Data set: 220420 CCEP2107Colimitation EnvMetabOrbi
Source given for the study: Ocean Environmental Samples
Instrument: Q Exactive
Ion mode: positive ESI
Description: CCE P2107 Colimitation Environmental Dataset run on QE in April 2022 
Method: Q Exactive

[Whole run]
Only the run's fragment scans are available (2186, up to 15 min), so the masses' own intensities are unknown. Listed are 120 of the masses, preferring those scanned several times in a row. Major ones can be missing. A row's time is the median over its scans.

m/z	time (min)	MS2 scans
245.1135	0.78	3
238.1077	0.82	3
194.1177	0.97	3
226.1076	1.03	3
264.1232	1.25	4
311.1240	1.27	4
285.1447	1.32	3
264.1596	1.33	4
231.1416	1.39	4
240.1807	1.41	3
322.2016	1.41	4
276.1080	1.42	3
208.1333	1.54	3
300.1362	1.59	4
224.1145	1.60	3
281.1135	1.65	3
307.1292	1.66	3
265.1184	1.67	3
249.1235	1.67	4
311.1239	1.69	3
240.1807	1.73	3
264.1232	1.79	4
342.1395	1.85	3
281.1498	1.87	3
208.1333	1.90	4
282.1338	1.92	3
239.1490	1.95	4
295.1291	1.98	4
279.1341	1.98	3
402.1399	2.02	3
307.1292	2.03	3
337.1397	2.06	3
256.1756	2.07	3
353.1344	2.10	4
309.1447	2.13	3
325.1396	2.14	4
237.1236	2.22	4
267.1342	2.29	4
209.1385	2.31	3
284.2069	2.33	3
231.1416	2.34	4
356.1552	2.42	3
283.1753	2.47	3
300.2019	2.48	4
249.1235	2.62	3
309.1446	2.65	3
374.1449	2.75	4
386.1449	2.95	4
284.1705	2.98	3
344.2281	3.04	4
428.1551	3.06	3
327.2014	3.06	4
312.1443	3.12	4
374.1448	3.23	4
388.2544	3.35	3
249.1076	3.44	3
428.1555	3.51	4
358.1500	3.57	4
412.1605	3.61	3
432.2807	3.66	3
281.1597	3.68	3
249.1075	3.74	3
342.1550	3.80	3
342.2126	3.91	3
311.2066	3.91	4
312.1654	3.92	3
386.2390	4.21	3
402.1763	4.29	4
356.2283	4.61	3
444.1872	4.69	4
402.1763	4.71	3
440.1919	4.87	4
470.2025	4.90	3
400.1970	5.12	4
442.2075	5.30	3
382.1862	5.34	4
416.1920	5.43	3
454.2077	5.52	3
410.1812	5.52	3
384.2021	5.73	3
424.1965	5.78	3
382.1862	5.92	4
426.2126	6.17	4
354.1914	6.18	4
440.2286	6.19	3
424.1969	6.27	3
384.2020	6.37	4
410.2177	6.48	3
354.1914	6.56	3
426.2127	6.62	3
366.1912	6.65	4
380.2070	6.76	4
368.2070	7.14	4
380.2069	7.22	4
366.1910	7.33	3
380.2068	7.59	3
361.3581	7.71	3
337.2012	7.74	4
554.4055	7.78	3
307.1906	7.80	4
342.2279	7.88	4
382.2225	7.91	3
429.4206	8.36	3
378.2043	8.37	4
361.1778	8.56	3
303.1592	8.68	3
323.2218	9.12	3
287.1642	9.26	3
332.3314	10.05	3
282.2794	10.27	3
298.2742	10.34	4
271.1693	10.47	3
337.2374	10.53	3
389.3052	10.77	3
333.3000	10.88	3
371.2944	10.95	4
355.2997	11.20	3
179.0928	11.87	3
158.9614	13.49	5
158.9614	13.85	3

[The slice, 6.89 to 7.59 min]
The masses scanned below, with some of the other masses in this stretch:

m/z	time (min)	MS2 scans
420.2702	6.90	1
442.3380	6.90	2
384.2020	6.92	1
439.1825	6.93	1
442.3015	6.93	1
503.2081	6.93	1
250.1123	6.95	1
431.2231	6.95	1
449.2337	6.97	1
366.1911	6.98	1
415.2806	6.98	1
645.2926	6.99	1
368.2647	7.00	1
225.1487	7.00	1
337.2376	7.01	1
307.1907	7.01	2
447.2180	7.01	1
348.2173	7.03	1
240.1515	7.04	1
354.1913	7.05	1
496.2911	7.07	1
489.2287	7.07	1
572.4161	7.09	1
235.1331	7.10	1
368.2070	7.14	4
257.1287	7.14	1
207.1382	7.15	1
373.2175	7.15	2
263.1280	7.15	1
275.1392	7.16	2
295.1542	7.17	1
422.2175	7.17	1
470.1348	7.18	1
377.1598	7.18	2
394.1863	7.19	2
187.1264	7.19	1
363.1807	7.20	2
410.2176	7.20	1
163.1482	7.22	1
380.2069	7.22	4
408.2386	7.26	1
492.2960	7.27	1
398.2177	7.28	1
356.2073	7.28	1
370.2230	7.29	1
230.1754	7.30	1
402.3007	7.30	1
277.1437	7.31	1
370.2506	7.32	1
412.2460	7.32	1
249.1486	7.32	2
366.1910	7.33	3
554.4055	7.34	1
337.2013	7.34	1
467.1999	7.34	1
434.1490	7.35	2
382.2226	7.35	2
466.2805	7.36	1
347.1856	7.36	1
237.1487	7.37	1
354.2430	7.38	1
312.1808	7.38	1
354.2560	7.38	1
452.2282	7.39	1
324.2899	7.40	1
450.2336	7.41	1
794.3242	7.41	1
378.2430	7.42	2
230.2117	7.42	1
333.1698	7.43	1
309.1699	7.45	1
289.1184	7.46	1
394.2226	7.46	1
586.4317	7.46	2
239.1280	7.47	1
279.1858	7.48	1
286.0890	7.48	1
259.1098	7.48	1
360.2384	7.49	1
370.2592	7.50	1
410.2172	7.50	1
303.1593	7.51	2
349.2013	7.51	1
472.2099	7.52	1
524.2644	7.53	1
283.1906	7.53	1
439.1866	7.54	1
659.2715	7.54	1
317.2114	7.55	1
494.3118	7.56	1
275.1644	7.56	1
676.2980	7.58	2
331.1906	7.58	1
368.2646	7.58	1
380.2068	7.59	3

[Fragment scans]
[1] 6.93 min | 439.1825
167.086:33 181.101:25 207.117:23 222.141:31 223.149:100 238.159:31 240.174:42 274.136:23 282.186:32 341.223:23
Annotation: Likely calcium adduct ion: CaC13H34N3O9Na+.

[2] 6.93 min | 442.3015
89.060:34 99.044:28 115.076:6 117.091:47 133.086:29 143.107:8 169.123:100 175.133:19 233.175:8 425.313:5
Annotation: Ion C20H44NO9+, likely [M+NH4]+ of C20H40O9; structure open.
Peak assignments: 89.060 = C4H9O2+ | 99.044 = C5H7O2+ | 115.076 = C6H11O2+ | 117.091 = C6H13O2+ | 133.086 = C6H13O3+ | 143.107 = C8H15O2+ | 169.123 = C10H17O2+ | 175.133 = C9H19O3+ | 233.175 = C12H25O4+

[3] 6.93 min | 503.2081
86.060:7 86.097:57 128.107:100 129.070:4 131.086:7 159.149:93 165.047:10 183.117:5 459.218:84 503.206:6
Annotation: Neutral losses: CO2 to 459.218. Fragments with one fitting formula: 159.149 C8H19N2O+, 131.086 C10H11+, 128.107 C7H14NO+, 86.097 C5H12N+, 86.060 C4H8NO+. Ranked ion formulas (unconfirmed): C31H27N4O3+ 0.44. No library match.

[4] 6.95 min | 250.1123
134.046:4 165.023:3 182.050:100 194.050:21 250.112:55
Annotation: Tentatively N-(3-methylbut-2-enyl)-2-methylsulfanyl-7H-purin-6-amine, CSc1nc(NCC=C(C)C)c2[nH]cnc2n1 (C11H15N5S, [M+H]+).
Structure candidates for C11H15N5S [M+H]+, most likely first: N-(3-methylbut-2-enyl)-2-methylsulfanyl-7H-purin-6-amine, CSc1nc(NCC=C(C)C)c2[nH]cnc2n1 (61%) | something else (39%)
Peak assignments: 134.046 = C5H4N5+ | 182.050 = C6H8N5S+ (loss of C5H8) | 194.050 = C7H8N5S+ (loss of C4H8) | 250.112 = precursor

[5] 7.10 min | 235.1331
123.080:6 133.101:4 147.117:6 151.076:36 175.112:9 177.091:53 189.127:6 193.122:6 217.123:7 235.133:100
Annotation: Ion C14H19O3+, likely [M+H]+ of C14H18O3; structure open.
Peak assignments: 123.080 = C8H11O+ | 133.101 = C10H13+ | 147.117 = C11H15+ (loss of C3H4O3) | 151.076 = C9H11O2+ (loss of C5H8O) | 175.112 = C12H15O+ (loss of C2H4O2) | 177.091 = C11H13O2+ (loss of C3H6O) | 189.127 = C13H17O+ (loss of CH2O2) | 193.122 = C12H17O2+ (loss of C2H2O) | 217.123 = C14H17O2+ (loss of H2O) | 235.133 = precursor

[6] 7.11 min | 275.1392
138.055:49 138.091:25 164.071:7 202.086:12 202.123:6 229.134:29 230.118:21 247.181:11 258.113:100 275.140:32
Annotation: The ion is C15H19N2O3+.
Peak assignments: 138.055 = C7H8NO2+ | 138.091 = C8H12NO+ | 164.071 = C9H10NO2+ | 202.086 = C12H12NO2+ (loss of C3H7NO) | 202.123 = C13H16NO+ (loss of C2H3NO2) | 229.134 = C14H17N2O+ (loss of CH2O2) | 230.118 = C14H16NO2+ (loss of CH3NO) | 258.113 = C15H16NO3+ (loss of NH3) | 275.140 = precursor

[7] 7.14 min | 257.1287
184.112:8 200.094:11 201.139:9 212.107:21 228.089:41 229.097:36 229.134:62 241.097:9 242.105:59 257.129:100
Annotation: The ion is C15H17N2O2+.
Peak assignments: 184.112 = C13H14N+ (loss of C2H3NO2) | 200.094 = C12H12N2O+• | 201.139 = C13H17N2+ (loss of C2O2) | 212.107 = C14H14NO+ (loss of CH3NO) | 228.089 = C13H12N2O2+• | 229.097 = C13H13N2O2+ (loss of C2H4) | 229.134 = C14H17N2O+ (loss of CO) | 241.097 = C14H13N2O2+ (loss of CH4) | 242.105 = C14H14N2O2+• | 257.129 = precursor

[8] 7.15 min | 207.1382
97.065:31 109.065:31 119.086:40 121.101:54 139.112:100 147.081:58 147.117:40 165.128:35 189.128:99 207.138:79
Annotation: Ion C13H19O2+, likely [M+H]+ of C13H18O2; structure open.
Peak assignments: 97.065 = C6H9O+ | 109.065 = C7H9O+ (loss of C6H10O) | 119.086 = C9H11+ (loss of C4H8O2) | 121.101 = C9H13+ (loss of C4H6O2) | 139.112 = C9H15O+ (loss of C4H4O) | 147.081 = C10H11O+ (loss of C3H8O) | 147.117 = C11H15+ (loss of C2H4O2) | 165.128 = C11H17O+ (loss of C2H2O) | 189.128 = C13H17O+ (loss of H2O) | 207.138 = precursor

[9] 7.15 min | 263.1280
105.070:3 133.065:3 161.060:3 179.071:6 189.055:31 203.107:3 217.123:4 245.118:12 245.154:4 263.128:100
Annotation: The ion is C15H19O4+.
Peak assignments: 105.070 = C8H9+ | 133.065 = C9H9O+ | 161.060 = C10H9O2+ | 179.071 = C10H11O3+ (loss of C5H8O) | 189.055 = C11H9O3+ (loss of C4H10O) | 203.107 = C13H15O2+ (loss of C2H4O2) | 217.123 = C14H17O2+ (loss of CH2O2) | 245.118 = C15H17O3+ (loss of H2O) | 263.128 = precursor

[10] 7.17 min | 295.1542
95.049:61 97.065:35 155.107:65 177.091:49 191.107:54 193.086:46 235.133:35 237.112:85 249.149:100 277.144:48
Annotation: Ion C16H23O5+, likely [M+H]+ of C16H22O5; structure open.
Peak assignments: 95.049 = C6H7O+ | 97.065 = C6H9O+ | 155.107 = C9H15O2+ | 177.091 = C11H13O2+ | 191.107 = C12H15O2+ | 193.086 = C11H13O3+ | 235.133 = C14H19O3+ (loss of C2H4O2) | 237.112 = C13H17O4+ (loss of C3H6O) | 249.149 = C15H21O3+ (loss of CH2O2) | 277.144 = C16H21O4+ (loss of H2O)

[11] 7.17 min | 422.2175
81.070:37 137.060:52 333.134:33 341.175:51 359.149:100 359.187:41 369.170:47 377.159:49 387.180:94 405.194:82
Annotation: The ion is C22H32NO7+.
Peak assignments: 81.070 = C6H9+ | 137.060 = C8H9O2+ | 333.134 = C18H21O6+ (loss of C4H11NO) | 341.175 = C21H25O4+ | 359.149 = C20H23O6+ | 359.187 = C21H27O5+ (loss of CH5NO2) | 369.170 = C22H25O5+ (loss of 2 H2O + NH3) | 377.159 = C20H25O7+ (loss of C2H7N) | 387.180 = C22H27O6+ (loss of H2O + NH3)

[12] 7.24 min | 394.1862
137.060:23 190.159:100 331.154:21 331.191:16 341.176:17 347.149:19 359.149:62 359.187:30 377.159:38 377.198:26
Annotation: The ion is C20H28NO7+.
Peak assignments: 137.060 = C8H9O2+ | 190.159 = C13H20N+ | 331.154 = C19H23O5+ (loss of CH5NO2) | 347.149 = C19H23O6+ (loss of CH5NO) | 359.149 = C20H23O6+ (loss of H2O + NH3) | 377.159 = C20H25O7+ (loss of NH3)

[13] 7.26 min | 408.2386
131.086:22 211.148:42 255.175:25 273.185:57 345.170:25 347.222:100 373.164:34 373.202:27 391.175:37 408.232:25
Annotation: Ion C22H34NO6+, likely [M+NH4]+ of C22H30O6; structure open.
Peak assignments: 131.086 = C10H11+ | 211.148 = C16H19+ | 255.175 = C18H23O+ | 273.185 = C18H25O2+ | 345.170 = C20H25O5+ | 347.222 = C21H31O4+ (loss of CH3NO2) | 373.202 = C22H29O5+ (loss of H2O + NH3)

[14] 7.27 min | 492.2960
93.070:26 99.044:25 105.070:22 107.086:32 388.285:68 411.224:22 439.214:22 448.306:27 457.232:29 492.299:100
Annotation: Neutral losses: CO2 to 448.306. Fragments with one fitting formula: 107.086 C8H11+, 105.070 C8H9+, 99.044 C5H7O2+, 93.070 C7H9+. No confident formula. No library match.

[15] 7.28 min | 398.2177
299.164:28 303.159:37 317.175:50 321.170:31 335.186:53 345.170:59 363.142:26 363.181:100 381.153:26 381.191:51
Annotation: Ion C20H32NO7+, likely [M+NH4]+ of C20H28O7; structure open.
Peak assignments: 299.164 = C19H23O3+ | 303.159 = C18H23O4+ | 317.175 = C19H25O4+ | 321.170 = C18H25O5+ (loss of C2H7NO2) | 335.186 = C19H27O5+ (loss of CH5NO2) | 345.170 = C20H25O5+ (loss of 2 H2O + NH3) | 363.181 = C20H27O6+ (loss of H2O + NH3) | 381.191 = C20H29O7+ (loss of NH3)

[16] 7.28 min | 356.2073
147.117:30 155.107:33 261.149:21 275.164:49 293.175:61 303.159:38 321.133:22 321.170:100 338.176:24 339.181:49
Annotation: Ion C18H30NO6+, likely [M+NH4]+ of C18H26O6; structure open.
Peak assignments: 147.117 = C11H15+ | 155.107 = C9H15O2+ | 261.149 = C16H21O3+ | 275.164 = C17H23O3+ | 293.175 = C17H25O4+ (loss of CH5NO2) | 303.159 = C18H23O4+ (loss of 2 H2O + NH3) | 321.170 = C18H25O5+ (loss of H2O + NH3) | 339.181 = C18H27O6+ (loss of NH3)

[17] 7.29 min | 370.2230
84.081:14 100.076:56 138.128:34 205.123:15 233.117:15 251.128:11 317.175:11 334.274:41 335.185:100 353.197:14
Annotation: The ion is C19H32NO6+.
Peak assignments: 205.123 = C13H17O2+ | 251.128 = C14H19O4+ | 317.175 = C19H25O4+ (loss of 2 H2O + NH3) | 335.185 = C19H27O5+ (loss of H2O + NH3) | 353.197 = C19H29O6+ (loss of NH3)

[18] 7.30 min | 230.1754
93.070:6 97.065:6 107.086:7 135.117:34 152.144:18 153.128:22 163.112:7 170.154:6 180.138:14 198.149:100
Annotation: Ion C12H24NO3+, likely [M+H]+ of C12H23NO3; structure open. Likely class: Fatty Acyls.
Peak assignments: 93.070 = C7H9+ | 97.065 = C6H9O+ | 107.086 = C8H11+ | 135.117 = C10H15+ | 152.144 = C10H18N+ (loss of C2H6O3) | 153.128 = C10H17O+ (loss of C2H7NO2) | 163.112 = C11H15O+ | 170.154 = C10H20NO+ (loss of C2H4O2) | 180.138 = C11H18NO+ | 198.149 = C11H20NO2+ (loss of CH4O)

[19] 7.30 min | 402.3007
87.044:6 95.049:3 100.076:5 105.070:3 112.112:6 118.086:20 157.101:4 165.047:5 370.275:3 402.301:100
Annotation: The ion is C25H40NO3+.
Peak assignments: 87.044 = C4H7O2+ | 95.049 = C6H7O+ | 100.076 = C5H10NO+ | 105.070 = C8H9+ | 112.112 = C7H14N+ | 118.086 = C5H12NO2+ | 157.101 = C12H13+ | 370.275 = C24H36NO2+ (loss of CH4O) | 402.301 = precursor

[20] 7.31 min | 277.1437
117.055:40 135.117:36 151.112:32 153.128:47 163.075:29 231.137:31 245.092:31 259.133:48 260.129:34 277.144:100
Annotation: The ion is C16H21O4+.
Peak assignments: 117.055 = C5H9O3+ | 135.117 = C10H15+ | 151.112 = C10H15O+ | 153.128 = C10H17O+ | 163.075 = C10H11O2+ | 259.133 = C16H19O3+ (loss of H2O) | 277.144 = precursor

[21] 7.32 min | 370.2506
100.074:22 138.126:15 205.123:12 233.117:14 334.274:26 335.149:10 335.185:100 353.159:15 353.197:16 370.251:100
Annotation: Neutral losses: HCl to 334.274. No confident formula. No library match.

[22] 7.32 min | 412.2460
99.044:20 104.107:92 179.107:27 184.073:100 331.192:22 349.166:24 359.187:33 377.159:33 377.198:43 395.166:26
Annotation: Level 3: LPC 10:0 | C18H38NO7P | [M+H]+.
Peak assignments: 99.044 = C5H7O2+ | 104.107 = C5H14NO+ | 179.107 = C11H15O2+ | 184.073 = C5H15NO4P+

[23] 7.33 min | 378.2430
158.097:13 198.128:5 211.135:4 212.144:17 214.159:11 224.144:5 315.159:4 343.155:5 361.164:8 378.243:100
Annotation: Ion formula probably C25H32NO2+. A better scan would help confirm this.
Peak assignments: 158.097 = C11H12N+ | 198.128 = C14H16N+ | 212.144 = C15H18N+ | 214.159 = C15H20N+ | 224.144 = C16H18N+ | 378.243 = precursor

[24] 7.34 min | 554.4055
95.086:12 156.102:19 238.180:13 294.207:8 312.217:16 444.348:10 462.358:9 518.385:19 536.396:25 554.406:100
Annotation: Ion C31H56NO7+, likely [M+H]+ of C31H55NO7; structure open.
Peak assignments: 95.086 = C7H11+ | 156.102 = C8H14NO2+ | 238.180 = C14H24NO2+ | 294.207 = C17H28NO3+ | 312.217 = C17H30NO4+ | 444.348 = C28H46NO3+ | 462.358 = C28H48NO4+ (loss of C3H8O3) | 518.385 = C31H52NO5+ (loss of 2 H2O) | 536.396 = C31H54NO6+ (loss of H2O) | 554.406 = precursor

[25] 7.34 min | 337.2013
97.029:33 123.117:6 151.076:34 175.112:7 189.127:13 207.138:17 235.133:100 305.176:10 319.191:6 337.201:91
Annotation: Ion C19H29O5+, likely [M+H]+ of C19H28O5; structure open.
Peak assignments: 97.029 = C5H5O2+ | 123.117 = C9H15+ | 151.076 = C9H11O2+ | 175.112 = C12H15O+ | 189.127 = C13H17O+ | 207.138 = C13H19O2+ | 235.133 = C14H19O3+ | 305.176 = C18H25O4+ (loss of CH4O) | 319.191 = C19H27O4+ (loss of H2O) | 337.201 = precursor

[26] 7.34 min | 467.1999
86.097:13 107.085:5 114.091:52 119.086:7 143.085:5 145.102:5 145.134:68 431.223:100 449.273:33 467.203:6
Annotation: Neutral losses: HCl to 431.223. Fragments with one fitting formula: 145.134 C7H17N2O+, 143.085 C11H11+, 119.086 C9H11+, 114.091 C6H12NO+, 107.085 C8H11+, 86.097 C5H12N+. No confident formula. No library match.

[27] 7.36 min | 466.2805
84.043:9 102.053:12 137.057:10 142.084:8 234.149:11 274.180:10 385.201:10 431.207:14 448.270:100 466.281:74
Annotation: The ion is C25H40NO7+. A better scan would help confirm this.
Peak assignments: 234.149 = C14H20NO2+ | 274.180 = C17H24NO2+ | 385.201 = C23H29O5+ | 448.270 = C25H38NO6+ (loss of H2O) | 466.281 = precursor

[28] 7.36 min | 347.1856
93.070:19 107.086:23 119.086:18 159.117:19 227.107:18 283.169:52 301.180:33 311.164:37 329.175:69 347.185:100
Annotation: The ion is C20H27O5+.
Peak assignments: 93.070 = C7H9+ | 107.086 = C8H11+ | 119.086 = C9H11+ | 159.117 = C12H15+ | 227.107 = C15H15O2+ | 283.169 = C19H23O2+ (loss of CH2O2 + H2O) | 301.180 = C19H25O3+ (loss of CH2O2) | 311.164 = C20H23O3+ (loss of 2 H2O) | 329.175 = C20H25O4+ (loss of H2O) | 347.185 = precursor

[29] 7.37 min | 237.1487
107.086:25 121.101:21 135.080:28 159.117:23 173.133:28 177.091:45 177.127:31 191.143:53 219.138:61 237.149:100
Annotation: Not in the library, but it fragments like Damsin (C=C1C(=O)OC2C1CCC(C)C1CCC(=O)C12C) offset by -12.0000 = -C. Formula C14H20O3, [M+H]+. The formula is firmer than the structure.
Peak assignments: 107.086 = C8H11+ | 121.101 = C9H13+ | 135.080 = C9H11O+ | 159.117 = C12H15+ (loss of C2H6O3) | 173.133 = C13H17+ (loss of CH2O2 + H2O) | 177.091 = C11H13O2+ (loss of C3H8O) | 177.127 = C12H17O+ (loss of C2H4O2) | 191.143 = C13H19O+ (loss of CH2O2) | 219.138 = C14H19O2+ (loss of H2O) | 237.149 = precursor

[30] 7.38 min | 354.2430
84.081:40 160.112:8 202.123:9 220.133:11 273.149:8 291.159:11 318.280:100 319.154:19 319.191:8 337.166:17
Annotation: Fragments with one fitting formula: 160.112 C11H14N+, 84.081 C5H10N+. Often a marker: 84.081 (lysine or pipecolate immonium); isomers are possible. No confident formula. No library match.

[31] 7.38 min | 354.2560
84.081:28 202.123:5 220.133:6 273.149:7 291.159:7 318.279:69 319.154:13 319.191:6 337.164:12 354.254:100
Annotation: Neutral losses: HCl to 318.279. Fragments with one fitting formula: 84.081 C5H10N+. Often a marker: 84.081 (lysine or pipecolate immonium); isomers are possible. No confident formula. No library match.

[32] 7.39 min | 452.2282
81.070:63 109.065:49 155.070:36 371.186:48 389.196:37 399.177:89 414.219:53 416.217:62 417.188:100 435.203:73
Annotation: Ion C23H34NO8+, likely [M+NH4]+ of C23H30O8; structure open.
Peak assignments: 81.070 = C6H9+ | 109.065 = C7H9O+ | 155.070 = C8H11O3+ | 371.186 = C22H27O5+ | 389.196 = C22H29O6+ (loss of CH5NO2)

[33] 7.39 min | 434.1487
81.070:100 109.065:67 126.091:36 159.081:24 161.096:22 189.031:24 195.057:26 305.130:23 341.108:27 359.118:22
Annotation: Neutral losses: C2H5NO2 to 359.118. Fragments with one fitting formula: 126.091 C7H12NO+, 109.065 C7H9O+, 81.070 C6H9+. No confident formula. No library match.

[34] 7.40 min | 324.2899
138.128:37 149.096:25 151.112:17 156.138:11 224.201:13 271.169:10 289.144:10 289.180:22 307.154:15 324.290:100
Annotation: Ion C20H38NO2+, likely [M+H]+ of C20H37NO2; structure open.
Peak assignments: 138.128 = C9H16N+ | 149.096 = C10H13O+ | 151.112 = C10H15O+ | 156.138 = C9H18NO+ | 224.201 = C14H26NO+ | 324.290 = precursor

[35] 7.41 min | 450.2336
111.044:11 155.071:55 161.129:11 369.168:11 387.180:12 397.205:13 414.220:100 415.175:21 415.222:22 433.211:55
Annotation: The ion is C20H36NO10+. A better scan would help confirm this.

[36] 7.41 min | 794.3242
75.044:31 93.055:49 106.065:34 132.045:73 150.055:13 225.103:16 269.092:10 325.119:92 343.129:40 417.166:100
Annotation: Ion formula probably C39H48N5O13+.
Peak assignments: 75.044 = C3H7O2+ | 93.055 = C3H9O3+ | 106.065 = C7H8N+ | 132.045 = C8H6NO+ | 150.055 = C8H8NO2+ | 225.103 = C14H13N2O+ | 269.092 = C15H13N2O3+ | 325.119 = C18H17N2O4+ | 343.129 = C18H19N2O5+ | 417.166 = C21H25N2O7+

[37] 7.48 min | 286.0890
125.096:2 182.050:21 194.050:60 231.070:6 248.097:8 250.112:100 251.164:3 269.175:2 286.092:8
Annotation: Ion C11H17ClN5S+, likely [M+H]+ of C11H16ClN5S; structure open.
Peak assignments: 182.050 = C6H8N5S+ | 194.050 = C7H8N5S+ (loss of C4H9Cl) | 250.112 = C11H16N5S+ (loss of HCl) | 286.092 = precursor

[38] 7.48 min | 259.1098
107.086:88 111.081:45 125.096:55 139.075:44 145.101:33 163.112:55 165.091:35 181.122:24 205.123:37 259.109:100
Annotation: Ranked ion formulas (unconfirmed): C12H20O4P+ 0.76; C13H20ClO3+ 0.17. The first would be C12H19O4P as [M+H]+. Assuming C12H20O4P+: assigned ions: 163.112 C11H15O+, 125.096 C8H13O+, 111.081 C7H11O+, 107.086 C8H11+. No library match.

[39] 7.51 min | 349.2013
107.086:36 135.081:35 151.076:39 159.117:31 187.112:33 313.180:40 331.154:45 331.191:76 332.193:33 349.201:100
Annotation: Ion C20H29O5+, likely [M+H]+ of C20H28O5; structure open.
Peak assignments: 107.086 = C8H11+ | 135.081 = C9H11O+ | 151.076 = C9H11O2+ | 159.117 = C12H15+ | 187.112 = C13H15O+ | 313.180 = C20H25O3+ (loss of 2 H2O) | 331.191 = C20H27O4+ (loss of H2O) | 349.201 = precursor

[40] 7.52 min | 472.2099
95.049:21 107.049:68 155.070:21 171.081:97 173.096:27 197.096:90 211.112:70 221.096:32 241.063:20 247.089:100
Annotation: Ion formula probably C23H35ClNO7+.
Peak assignments: 95.049 = C6H7O+ | 107.049 = C7H7O+ | 155.070 = C8H11O3+ | 171.081 = C12H11O+ | 173.096 = C12H13O+ | 197.096 = C14H13O+ | 211.112 = C15H15O+ | 221.096 = C16H13O+ | 241.063 = C12H14ClO3+ | 247.089 = C15H16ClO+

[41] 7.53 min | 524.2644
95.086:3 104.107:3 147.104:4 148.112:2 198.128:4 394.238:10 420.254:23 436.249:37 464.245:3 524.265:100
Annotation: Ranked ion formulas (unconfirmed): C30H38NO7+ 0.83. The first would be C30H37NO7 as [M+H]+. Assuming C30H38NO7+: peaks explained: 464.245 C28H34NO5+, 436.249 C27H34NO4+, 420.254 C27H34NO3+, 394.238 C25H32NO3+, 198.128 C14H16N+, 148.112 C10H14N+, 104.107 C5H14NO+, 95.086 C7H11+. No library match.

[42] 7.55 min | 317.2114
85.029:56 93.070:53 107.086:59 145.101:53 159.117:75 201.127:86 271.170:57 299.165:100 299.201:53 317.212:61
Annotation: The ion is C20H29O3+.
Peak assignments: 85.029 = C4H5O2+ | 93.070 = C7H9+ | 107.086 = C8H11+ | 159.117 = C12H15+ | 201.127 = C14H17O+ | 271.170 = C18H23O2+ (loss of C2H6O) | 299.201 = C20H27O2+ (loss of H2O) | 317.212 = precursor

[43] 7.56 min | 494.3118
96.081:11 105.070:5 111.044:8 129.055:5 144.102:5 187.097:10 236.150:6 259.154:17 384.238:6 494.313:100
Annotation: Ranked ion formulas (unconfirmed): C27H44NO7+ 0.81. Assuming C27H44NO7+: fragment formulas: 384.238 C20H34NO6+, 259.154 C13H23O5+, 236.150 C10H22NO5+, 187.097 C9H15O4+, 129.055 C6H9O3+, 111.044 C6H7O2+, 105.070 C8H9+. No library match.

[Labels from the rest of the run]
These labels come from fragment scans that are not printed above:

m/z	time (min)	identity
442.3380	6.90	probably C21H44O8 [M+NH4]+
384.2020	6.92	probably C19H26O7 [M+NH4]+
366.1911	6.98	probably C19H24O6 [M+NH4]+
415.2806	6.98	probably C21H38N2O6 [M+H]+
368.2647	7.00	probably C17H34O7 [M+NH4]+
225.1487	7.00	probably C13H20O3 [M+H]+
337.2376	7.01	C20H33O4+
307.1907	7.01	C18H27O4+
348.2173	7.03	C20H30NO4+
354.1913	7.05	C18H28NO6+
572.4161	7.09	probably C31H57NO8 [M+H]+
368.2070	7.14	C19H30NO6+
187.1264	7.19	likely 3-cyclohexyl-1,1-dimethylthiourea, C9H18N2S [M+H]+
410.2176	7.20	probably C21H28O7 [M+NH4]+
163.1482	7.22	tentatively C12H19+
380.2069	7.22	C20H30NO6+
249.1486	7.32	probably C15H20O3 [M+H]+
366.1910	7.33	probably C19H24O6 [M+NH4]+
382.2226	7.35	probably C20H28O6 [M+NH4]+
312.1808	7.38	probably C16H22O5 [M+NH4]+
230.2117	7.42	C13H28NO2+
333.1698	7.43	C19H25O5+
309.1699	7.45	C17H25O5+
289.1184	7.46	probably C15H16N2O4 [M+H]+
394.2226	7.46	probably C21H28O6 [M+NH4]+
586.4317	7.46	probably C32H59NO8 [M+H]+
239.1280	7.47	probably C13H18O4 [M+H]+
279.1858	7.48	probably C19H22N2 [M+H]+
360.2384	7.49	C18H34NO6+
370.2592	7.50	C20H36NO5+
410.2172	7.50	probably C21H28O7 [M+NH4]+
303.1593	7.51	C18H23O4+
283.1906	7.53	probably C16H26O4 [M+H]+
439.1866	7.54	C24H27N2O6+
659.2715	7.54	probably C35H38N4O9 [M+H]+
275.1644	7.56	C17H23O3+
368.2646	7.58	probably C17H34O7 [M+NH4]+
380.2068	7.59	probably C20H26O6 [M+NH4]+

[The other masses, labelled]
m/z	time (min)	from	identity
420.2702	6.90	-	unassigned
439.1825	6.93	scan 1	probably a calcium adduct ion
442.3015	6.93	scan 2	probably C20H40O9 [M+NH4]+
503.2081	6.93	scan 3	unassigned
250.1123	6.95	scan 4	tentatively N-(3-methylbut-2-enyl)-2-methylsulfanyl-7H-purin-6-amine, C11H15N5S [M+H]+
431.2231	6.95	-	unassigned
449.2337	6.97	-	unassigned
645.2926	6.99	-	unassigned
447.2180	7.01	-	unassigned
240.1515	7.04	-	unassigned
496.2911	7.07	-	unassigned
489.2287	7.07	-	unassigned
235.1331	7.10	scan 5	probably C14H18O3 [M+H]+
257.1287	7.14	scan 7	C15H17N2O2+
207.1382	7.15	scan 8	probably C13H18O2 [M+H]+
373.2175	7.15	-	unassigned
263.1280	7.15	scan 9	C15H19O4+
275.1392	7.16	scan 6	C15H19N2O3+
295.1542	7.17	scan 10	probably C16H22O5 [M+H]+
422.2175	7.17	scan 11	C22H32NO7+
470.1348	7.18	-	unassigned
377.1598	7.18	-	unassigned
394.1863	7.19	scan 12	C20H28NO7+
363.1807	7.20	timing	probably [M+H-H2O]+ of the molecule that gives 398.2177 (C20H28O7)
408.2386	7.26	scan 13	probably C22H30O6 [M+NH4]+
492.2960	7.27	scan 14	unassigned
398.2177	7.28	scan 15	probably C20H28O7 [M+NH4]+
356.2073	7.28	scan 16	probably C18H26O6 [M+NH4]+
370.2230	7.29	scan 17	C19H32NO6+
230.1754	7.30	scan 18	probably C12H23NO3 [M+H]+
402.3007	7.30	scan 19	C25H40NO3+
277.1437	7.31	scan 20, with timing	probably [M+H-H2O]+ of the molecule that gives 312.1808 (C16H22O5)
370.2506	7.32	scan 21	unassigned
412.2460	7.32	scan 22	LPC 10:0, C18H38NO7P [M+H]+
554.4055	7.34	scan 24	probably C31H55NO7 [M+H]+
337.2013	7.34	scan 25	probably C19H28O5 [M+H]+
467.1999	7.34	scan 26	unassigned
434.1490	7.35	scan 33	unassigned
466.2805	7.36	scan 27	probably C25H40NO7+
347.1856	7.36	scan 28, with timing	probably [M+H-H2O]+ of the molecule that gives 382.2226 (C20H28O6)
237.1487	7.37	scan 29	probably C14H20O3 [M+H]+
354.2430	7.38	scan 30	unassigned
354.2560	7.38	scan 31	unassigned
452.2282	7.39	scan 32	probably C23H30O8 [M+NH4]+
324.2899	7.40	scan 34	probably C20H37NO2 [M+H]+
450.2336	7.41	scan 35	probably C20H36NO10+
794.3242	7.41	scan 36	tentatively C39H48N5O13+
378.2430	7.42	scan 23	tentatively C25H32NO2+
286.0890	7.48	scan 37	probably C11H16ClN5S [M+H]+
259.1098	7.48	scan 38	unassigned
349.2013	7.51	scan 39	probably C20H28O5 [M+H]+
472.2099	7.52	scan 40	tentatively C23H35ClNO7+
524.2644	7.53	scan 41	unassigned
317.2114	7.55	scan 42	C20H29O3+
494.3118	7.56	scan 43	unassigned
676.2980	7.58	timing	probably [M+NH4]+ of the molecule that gives 659.2715 (C35H38N4O9)
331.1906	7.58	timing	probably [M+H-H2O]+ of the molecule that gives 349.2013 (C20H28O5)

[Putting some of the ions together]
- At 7.28 min, 2 masses probably come from one molecule, C20H28O7: 398.2177 [M+NH4]+ and 363.1807 [M+H-H2O]+.
- At 7.35 min, 2 masses probably come from one molecule, C20H28O6: 382.2226 [M+NH4]+ and 347.1856 [M+H-H2O]+.
- At 7.38 min, 2 masses probably come from one molecule, C16H22O5: 312.1808 [M+NH4]+ and 277.1437 [M+H-H2O]+.
- At 7.51 min, 2 masses probably come from one molecule, C20H28O5: 349.2013 [M+H]+ and 331.1906 [M+H-H2O]+.
- At 7.54 min, 2 masses probably come from one molecule, C35H38N4O9: 659.2715 [M+H]+ and 676.2980 [M+NH4]+.